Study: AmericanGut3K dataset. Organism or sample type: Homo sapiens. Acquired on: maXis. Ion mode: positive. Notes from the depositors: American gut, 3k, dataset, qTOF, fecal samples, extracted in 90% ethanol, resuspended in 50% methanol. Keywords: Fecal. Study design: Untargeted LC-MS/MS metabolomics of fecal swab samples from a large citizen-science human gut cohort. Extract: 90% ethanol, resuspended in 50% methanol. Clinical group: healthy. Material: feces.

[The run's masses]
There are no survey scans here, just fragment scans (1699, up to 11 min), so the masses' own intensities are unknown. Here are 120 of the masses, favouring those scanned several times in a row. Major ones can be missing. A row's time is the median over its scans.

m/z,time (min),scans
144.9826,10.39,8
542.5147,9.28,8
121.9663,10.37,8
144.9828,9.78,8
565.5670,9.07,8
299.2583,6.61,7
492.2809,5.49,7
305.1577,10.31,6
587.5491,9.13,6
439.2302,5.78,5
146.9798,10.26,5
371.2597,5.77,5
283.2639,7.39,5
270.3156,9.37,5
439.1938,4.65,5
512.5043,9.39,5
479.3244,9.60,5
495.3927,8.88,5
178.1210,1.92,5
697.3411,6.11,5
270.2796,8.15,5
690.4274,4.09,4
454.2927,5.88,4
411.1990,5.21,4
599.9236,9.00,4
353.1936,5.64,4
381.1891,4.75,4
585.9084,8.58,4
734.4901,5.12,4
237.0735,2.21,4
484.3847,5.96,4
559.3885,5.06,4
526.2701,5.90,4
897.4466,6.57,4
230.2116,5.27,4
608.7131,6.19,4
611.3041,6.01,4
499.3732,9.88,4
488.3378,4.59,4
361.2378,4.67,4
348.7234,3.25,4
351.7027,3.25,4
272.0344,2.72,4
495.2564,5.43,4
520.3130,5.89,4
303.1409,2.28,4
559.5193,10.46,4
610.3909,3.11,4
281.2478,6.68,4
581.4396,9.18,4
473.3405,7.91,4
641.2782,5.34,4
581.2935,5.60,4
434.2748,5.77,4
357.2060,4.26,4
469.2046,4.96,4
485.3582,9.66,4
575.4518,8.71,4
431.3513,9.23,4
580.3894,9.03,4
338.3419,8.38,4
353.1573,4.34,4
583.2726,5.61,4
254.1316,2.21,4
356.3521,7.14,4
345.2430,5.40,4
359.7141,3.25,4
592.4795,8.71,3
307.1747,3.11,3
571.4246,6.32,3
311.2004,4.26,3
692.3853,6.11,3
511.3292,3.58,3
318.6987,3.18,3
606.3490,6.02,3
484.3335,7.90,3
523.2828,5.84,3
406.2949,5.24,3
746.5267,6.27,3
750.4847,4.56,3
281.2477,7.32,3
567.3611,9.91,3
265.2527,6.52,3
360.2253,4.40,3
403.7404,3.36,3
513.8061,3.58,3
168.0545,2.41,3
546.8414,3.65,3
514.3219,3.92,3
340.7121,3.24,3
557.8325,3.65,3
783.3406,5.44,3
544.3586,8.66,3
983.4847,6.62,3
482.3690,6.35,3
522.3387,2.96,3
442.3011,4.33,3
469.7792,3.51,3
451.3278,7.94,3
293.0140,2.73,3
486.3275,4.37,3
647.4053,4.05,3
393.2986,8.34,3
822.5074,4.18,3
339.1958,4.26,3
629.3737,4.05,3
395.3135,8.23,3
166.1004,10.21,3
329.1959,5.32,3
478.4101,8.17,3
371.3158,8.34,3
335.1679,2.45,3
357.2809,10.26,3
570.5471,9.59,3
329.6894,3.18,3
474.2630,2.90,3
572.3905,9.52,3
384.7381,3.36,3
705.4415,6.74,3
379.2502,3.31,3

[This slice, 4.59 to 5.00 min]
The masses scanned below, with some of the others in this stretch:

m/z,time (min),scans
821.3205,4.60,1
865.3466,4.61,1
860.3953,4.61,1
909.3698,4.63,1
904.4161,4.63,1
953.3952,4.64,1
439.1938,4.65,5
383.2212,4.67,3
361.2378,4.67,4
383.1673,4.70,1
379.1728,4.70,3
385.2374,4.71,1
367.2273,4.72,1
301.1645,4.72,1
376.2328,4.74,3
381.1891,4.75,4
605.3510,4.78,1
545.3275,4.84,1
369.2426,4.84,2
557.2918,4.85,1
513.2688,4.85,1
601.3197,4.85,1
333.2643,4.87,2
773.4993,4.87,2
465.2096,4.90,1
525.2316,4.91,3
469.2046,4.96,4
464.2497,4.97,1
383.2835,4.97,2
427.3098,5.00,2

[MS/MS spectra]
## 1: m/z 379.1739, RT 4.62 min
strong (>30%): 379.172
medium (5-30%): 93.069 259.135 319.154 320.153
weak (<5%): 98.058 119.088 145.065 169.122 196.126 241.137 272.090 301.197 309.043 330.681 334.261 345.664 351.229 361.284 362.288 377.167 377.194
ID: Composition C18H28NaO7+; not identified further. A better scan would help confirm this.

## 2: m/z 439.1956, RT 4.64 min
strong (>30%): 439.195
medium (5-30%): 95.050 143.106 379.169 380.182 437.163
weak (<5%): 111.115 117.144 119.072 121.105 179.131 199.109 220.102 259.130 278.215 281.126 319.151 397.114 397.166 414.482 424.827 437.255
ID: Ion formula probably C20H32NaO9+. A better scan would help confirm this.

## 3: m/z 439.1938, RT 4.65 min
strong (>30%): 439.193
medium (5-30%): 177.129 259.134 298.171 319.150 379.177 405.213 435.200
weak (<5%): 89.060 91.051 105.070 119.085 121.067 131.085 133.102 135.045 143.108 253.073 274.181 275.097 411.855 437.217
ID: Ion formula probably C20H32NaO9+. A better scan would help confirm this.

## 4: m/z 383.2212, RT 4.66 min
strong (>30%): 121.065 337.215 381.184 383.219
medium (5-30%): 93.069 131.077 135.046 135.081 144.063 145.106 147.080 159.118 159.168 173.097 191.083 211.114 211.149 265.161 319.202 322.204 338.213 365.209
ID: Ion formula probably C24H31O4+. A better scan would help confirm this.

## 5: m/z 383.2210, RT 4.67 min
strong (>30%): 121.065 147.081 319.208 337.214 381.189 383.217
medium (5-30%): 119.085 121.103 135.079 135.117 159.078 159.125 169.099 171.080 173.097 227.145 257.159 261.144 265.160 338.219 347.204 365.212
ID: Mass differences fit CH2O2 to 337.214. Fragments with one fitting formula: 135.117 C10H15+, 119.085 C9H11+.

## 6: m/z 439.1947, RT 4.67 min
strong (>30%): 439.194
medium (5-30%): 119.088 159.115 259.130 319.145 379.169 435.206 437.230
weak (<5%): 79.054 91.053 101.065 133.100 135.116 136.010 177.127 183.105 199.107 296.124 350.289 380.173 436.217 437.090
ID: Ion formula probably C20H32NaO9+. A better scan would help confirm this.

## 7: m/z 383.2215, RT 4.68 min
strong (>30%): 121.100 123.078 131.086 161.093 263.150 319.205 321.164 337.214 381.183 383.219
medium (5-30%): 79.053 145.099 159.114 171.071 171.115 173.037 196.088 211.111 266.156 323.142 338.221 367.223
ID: Ion formula probably C24H31O4+.

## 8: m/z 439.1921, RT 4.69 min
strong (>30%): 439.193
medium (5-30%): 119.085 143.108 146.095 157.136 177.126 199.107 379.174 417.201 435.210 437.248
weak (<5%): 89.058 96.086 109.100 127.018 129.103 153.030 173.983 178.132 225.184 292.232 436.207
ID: Fragments with one fitting formula: 146.095 C10H12N+, 129.103 C6H13N2O+, 119.085 C9H11+.

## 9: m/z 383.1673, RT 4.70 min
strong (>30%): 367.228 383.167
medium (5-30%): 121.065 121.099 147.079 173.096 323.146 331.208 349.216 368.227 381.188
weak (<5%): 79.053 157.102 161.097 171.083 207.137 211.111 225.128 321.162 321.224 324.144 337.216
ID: Ion formula probably C17H28NaO8+. A better scan would help confirm this.

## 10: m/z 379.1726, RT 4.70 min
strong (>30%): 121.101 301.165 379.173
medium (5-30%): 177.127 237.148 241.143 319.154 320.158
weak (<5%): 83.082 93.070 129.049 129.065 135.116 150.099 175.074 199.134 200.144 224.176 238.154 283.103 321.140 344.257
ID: Ion formula probably C20H27O7+. A better scan would help confirm this.
Peak assignments:
  93.070 C7H9+
  121.101 C9H13+
  135.116 C10H15+
  175.074 C11H11O2+
  177.127 C12H17O+
  237.148 C14H21O3+
  241.143 C13H21O4+
  319.154 C18H23O5+
  379.173 precursor

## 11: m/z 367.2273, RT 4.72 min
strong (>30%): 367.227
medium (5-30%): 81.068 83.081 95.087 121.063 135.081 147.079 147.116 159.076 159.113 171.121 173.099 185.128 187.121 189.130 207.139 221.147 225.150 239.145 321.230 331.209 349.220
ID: Composition C24H31O3+; not identified further. A better scan would help confirm this.

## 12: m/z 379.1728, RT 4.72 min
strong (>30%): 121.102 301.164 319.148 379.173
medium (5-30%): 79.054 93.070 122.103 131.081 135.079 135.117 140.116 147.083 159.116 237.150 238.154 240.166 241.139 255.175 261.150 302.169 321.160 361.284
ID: Ion formula probably C20H27O7+. A better scan would help confirm this.

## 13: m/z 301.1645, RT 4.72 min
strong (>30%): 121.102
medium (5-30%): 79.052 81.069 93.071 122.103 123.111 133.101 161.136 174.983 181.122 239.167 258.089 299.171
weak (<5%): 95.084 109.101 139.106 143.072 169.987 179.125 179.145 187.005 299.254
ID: C15H25O6+; most likely C15H24O6 as [M+H]+. No structure assigned. A better scan would help confirm this.
Peak assignments:
  81.069 C6H9+
  121.102 C9H13+
  181.122 C11H17O2+

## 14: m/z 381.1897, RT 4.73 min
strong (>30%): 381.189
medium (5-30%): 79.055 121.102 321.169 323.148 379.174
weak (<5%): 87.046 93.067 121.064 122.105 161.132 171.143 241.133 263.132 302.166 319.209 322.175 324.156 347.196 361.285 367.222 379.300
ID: Ion formula probably C18H30NaO7+. A better scan would help confirm this.

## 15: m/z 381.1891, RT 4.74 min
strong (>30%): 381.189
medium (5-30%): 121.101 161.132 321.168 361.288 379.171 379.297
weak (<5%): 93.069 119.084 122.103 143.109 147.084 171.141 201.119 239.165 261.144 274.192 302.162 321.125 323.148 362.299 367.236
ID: Ion formula probably C18H30NaO7+. A better scan would help confirm this.

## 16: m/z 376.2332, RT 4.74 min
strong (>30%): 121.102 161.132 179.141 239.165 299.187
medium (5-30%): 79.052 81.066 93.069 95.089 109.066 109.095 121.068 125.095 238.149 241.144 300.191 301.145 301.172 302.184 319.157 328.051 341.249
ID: Composition C18H34NO7+; not identified further. A better scan would help confirm this.

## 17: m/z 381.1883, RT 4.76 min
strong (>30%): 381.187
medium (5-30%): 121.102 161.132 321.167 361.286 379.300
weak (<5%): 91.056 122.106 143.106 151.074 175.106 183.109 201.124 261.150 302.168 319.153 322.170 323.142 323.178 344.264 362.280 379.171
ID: Ion formula probably C18H30NaO7+.
Peak assignments:
  121.102 C9H13+
  143.106 C8H15O2+
  161.132 C12H17+
  201.124 C12H18NaO+
  321.167 C16H26NaO5+
  381.187 precursor

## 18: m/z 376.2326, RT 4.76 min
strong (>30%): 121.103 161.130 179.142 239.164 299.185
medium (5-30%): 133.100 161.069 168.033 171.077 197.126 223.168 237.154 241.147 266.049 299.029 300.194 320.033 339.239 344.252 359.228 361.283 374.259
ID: C18H34NO7+; most likely C18H30O7 as [M+NH4]+. No structure assigned. A better scan would help confirm this.
Peak assignments:
  179.142 C12H19O+
  223.168 C14H23O2+
  239.164 C14H23O3+
  241.147 C16H19NO+•
  299.185 C16H27O5+

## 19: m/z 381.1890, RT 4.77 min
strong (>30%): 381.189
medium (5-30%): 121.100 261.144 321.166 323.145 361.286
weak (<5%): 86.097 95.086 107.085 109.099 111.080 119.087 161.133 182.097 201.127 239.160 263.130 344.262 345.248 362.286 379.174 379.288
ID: Appears at about the same time as scan 18, and together they fit one molecule, C18H30O7, as [M+NH4]+ there and [M+Na]+ here. Going by this scan only: Mass differences fit C2H4O2 to 321.166. Fragments with one fitting formula: 161.133 C12H17+, 107.085 C8H11+, 95.086 C7H11+, 86.097 C5H12N+.

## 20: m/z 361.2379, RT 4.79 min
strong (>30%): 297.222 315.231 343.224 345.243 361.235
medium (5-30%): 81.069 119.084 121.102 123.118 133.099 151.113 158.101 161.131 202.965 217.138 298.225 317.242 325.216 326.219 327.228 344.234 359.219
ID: C22H33O4+; most likely C22H32O4 as [M+H]+. No structure assigned.
Possible structures for C22H32O4 [M+H]+ (probability):
  CC(C(=O)O)C1CCC2C3CCC4CC5CCC4(C)C3(O5)C(=O)CC12C: 15%
  CCC1CC23OC(=O)C4(OC4C(C)CC(C)CCCC2(C)C=C1C)C3=O: 9%
  not listed: 76%
Peak assignments:
  81.069 C6H9+
  119.084 C9H11+
  121.102 C9H13+
  297.222 C21H29O+
  315.231 C21H31O2+
  325.216 C22H29O2+
  343.224 C22H31O3+
  344.234 C22H32O3+•
  361.235 precursor

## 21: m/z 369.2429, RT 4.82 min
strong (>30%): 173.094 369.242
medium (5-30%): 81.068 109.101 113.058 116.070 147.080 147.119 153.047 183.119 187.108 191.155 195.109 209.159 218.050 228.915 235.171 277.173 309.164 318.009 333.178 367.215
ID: Ion formula probably C24H33O3+.

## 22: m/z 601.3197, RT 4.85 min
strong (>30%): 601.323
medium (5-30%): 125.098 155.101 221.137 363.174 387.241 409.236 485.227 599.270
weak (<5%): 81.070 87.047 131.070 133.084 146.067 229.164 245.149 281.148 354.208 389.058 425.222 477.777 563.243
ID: Fragments with one fitting formula: 81.070 C6H9+.

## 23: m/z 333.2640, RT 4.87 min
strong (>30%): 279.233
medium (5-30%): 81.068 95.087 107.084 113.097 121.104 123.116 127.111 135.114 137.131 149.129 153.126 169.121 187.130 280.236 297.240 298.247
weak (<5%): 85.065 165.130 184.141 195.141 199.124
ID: C18H37O5+; most likely C18H36O5 as [M+H]+. No structure assigned. A better scan would help confirm this.
Peak assignments:
  85.065 C5H9O+
  113.097 C7H13O+
  123.116 C9H15+
  127.111 C8H15O+
  153.126 C10H17O+
  279.233 C18H31O2+

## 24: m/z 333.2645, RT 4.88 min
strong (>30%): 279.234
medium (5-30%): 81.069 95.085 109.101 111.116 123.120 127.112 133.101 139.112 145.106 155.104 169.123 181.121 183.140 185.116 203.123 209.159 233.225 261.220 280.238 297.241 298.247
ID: C18H37O5+; most likely C18H36O5 as [M+H]+. No structure assigned.

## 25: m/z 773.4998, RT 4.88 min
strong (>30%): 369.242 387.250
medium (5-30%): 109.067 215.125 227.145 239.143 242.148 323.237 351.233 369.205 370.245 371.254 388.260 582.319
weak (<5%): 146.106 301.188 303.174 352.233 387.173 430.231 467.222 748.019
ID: Ion formula probably C48H69O8+.
Peak assignments:
  239.143 C17H19O+
  303.174 C22H23O+
  323.237 C23H31O+
  351.233 C24H31O2+
  369.205 C23H29O4+
  369.242 C24H33O3+
  387.173 C29H23O+
  387.250 C24H35O4+
  388.260 C24H36O4+•

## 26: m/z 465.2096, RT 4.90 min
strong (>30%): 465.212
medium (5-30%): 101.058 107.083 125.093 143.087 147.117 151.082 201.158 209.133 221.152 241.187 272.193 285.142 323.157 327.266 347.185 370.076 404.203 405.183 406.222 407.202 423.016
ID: Ion formula probably C22H34NaO9+.

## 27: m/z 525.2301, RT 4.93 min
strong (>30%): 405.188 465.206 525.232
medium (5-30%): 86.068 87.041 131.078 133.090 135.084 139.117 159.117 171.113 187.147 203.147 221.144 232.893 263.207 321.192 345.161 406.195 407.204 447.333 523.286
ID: Ion formula probably C24H38NaO11+. A better scan would help confirm this.

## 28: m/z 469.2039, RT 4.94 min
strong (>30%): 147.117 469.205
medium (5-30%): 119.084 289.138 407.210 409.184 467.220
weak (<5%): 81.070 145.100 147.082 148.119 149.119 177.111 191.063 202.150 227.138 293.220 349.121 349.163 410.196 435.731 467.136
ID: Ion formula probably C21H34NaO10+. A better scan would help confirm this.
Peak assignments:
  81.070 C6H9+
  147.117 C11H15+
  469.205 precursor

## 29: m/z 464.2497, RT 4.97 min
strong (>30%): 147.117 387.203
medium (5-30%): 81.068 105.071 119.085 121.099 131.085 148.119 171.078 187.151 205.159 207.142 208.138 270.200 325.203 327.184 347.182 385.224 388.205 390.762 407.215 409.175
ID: Ion formula probably C21H38NO10+. A better scan would help confirm this.
Peak assignments:
  105.071 C8H9+
  119.085 C9H11+
  131.085 C10H11+
  147.117 C11H15+
  205.159 C14H21O+
  327.184 C20H25NO3+•

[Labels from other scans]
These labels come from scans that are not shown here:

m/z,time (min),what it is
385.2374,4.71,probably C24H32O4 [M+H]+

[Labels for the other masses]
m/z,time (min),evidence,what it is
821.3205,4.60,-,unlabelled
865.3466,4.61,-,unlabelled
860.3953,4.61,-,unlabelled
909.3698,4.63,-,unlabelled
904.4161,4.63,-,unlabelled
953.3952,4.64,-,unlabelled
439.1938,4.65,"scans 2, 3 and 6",tentatively C20H32NaO9+
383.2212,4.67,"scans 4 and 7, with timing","tentatively C24H31O4+, though it may just be [M+Na]+ of the molecule that gives 361.2378 (C22H32O4)"
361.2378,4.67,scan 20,probably C22H32O4 [M+H]+
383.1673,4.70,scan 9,tentatively C17H28NaO8+
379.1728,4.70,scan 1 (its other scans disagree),probably C18H28NaO7+
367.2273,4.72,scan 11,probably C24H31O3+
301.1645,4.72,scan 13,probably C15H24O6 [M+H]+
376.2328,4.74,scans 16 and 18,probably C18H30O7 [M+NH4]+
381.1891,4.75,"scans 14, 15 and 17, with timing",probably [M+Na]+ of the molecule that gives 376.2328 (C18H30O7)
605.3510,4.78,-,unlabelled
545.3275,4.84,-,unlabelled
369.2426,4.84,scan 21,tentatively C24H33O3+
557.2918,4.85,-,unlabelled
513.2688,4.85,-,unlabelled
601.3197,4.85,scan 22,unlabelled
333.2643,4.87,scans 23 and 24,probably C18H36O5 [M+H]+
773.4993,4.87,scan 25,tentatively C48H69O8+
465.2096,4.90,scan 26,tentatively C22H34NaO9+
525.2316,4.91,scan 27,tentatively C24H38NaO11+
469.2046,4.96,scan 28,tentatively C21H34NaO10+
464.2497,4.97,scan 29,tentatively C21H38NO10+
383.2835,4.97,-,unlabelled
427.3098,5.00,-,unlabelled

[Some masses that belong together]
- At 4.74 min, 2 masses probably come from one molecule, C18H30O7: 376.2328 [M+NH4]+ and 381.1891 [M+Na]+.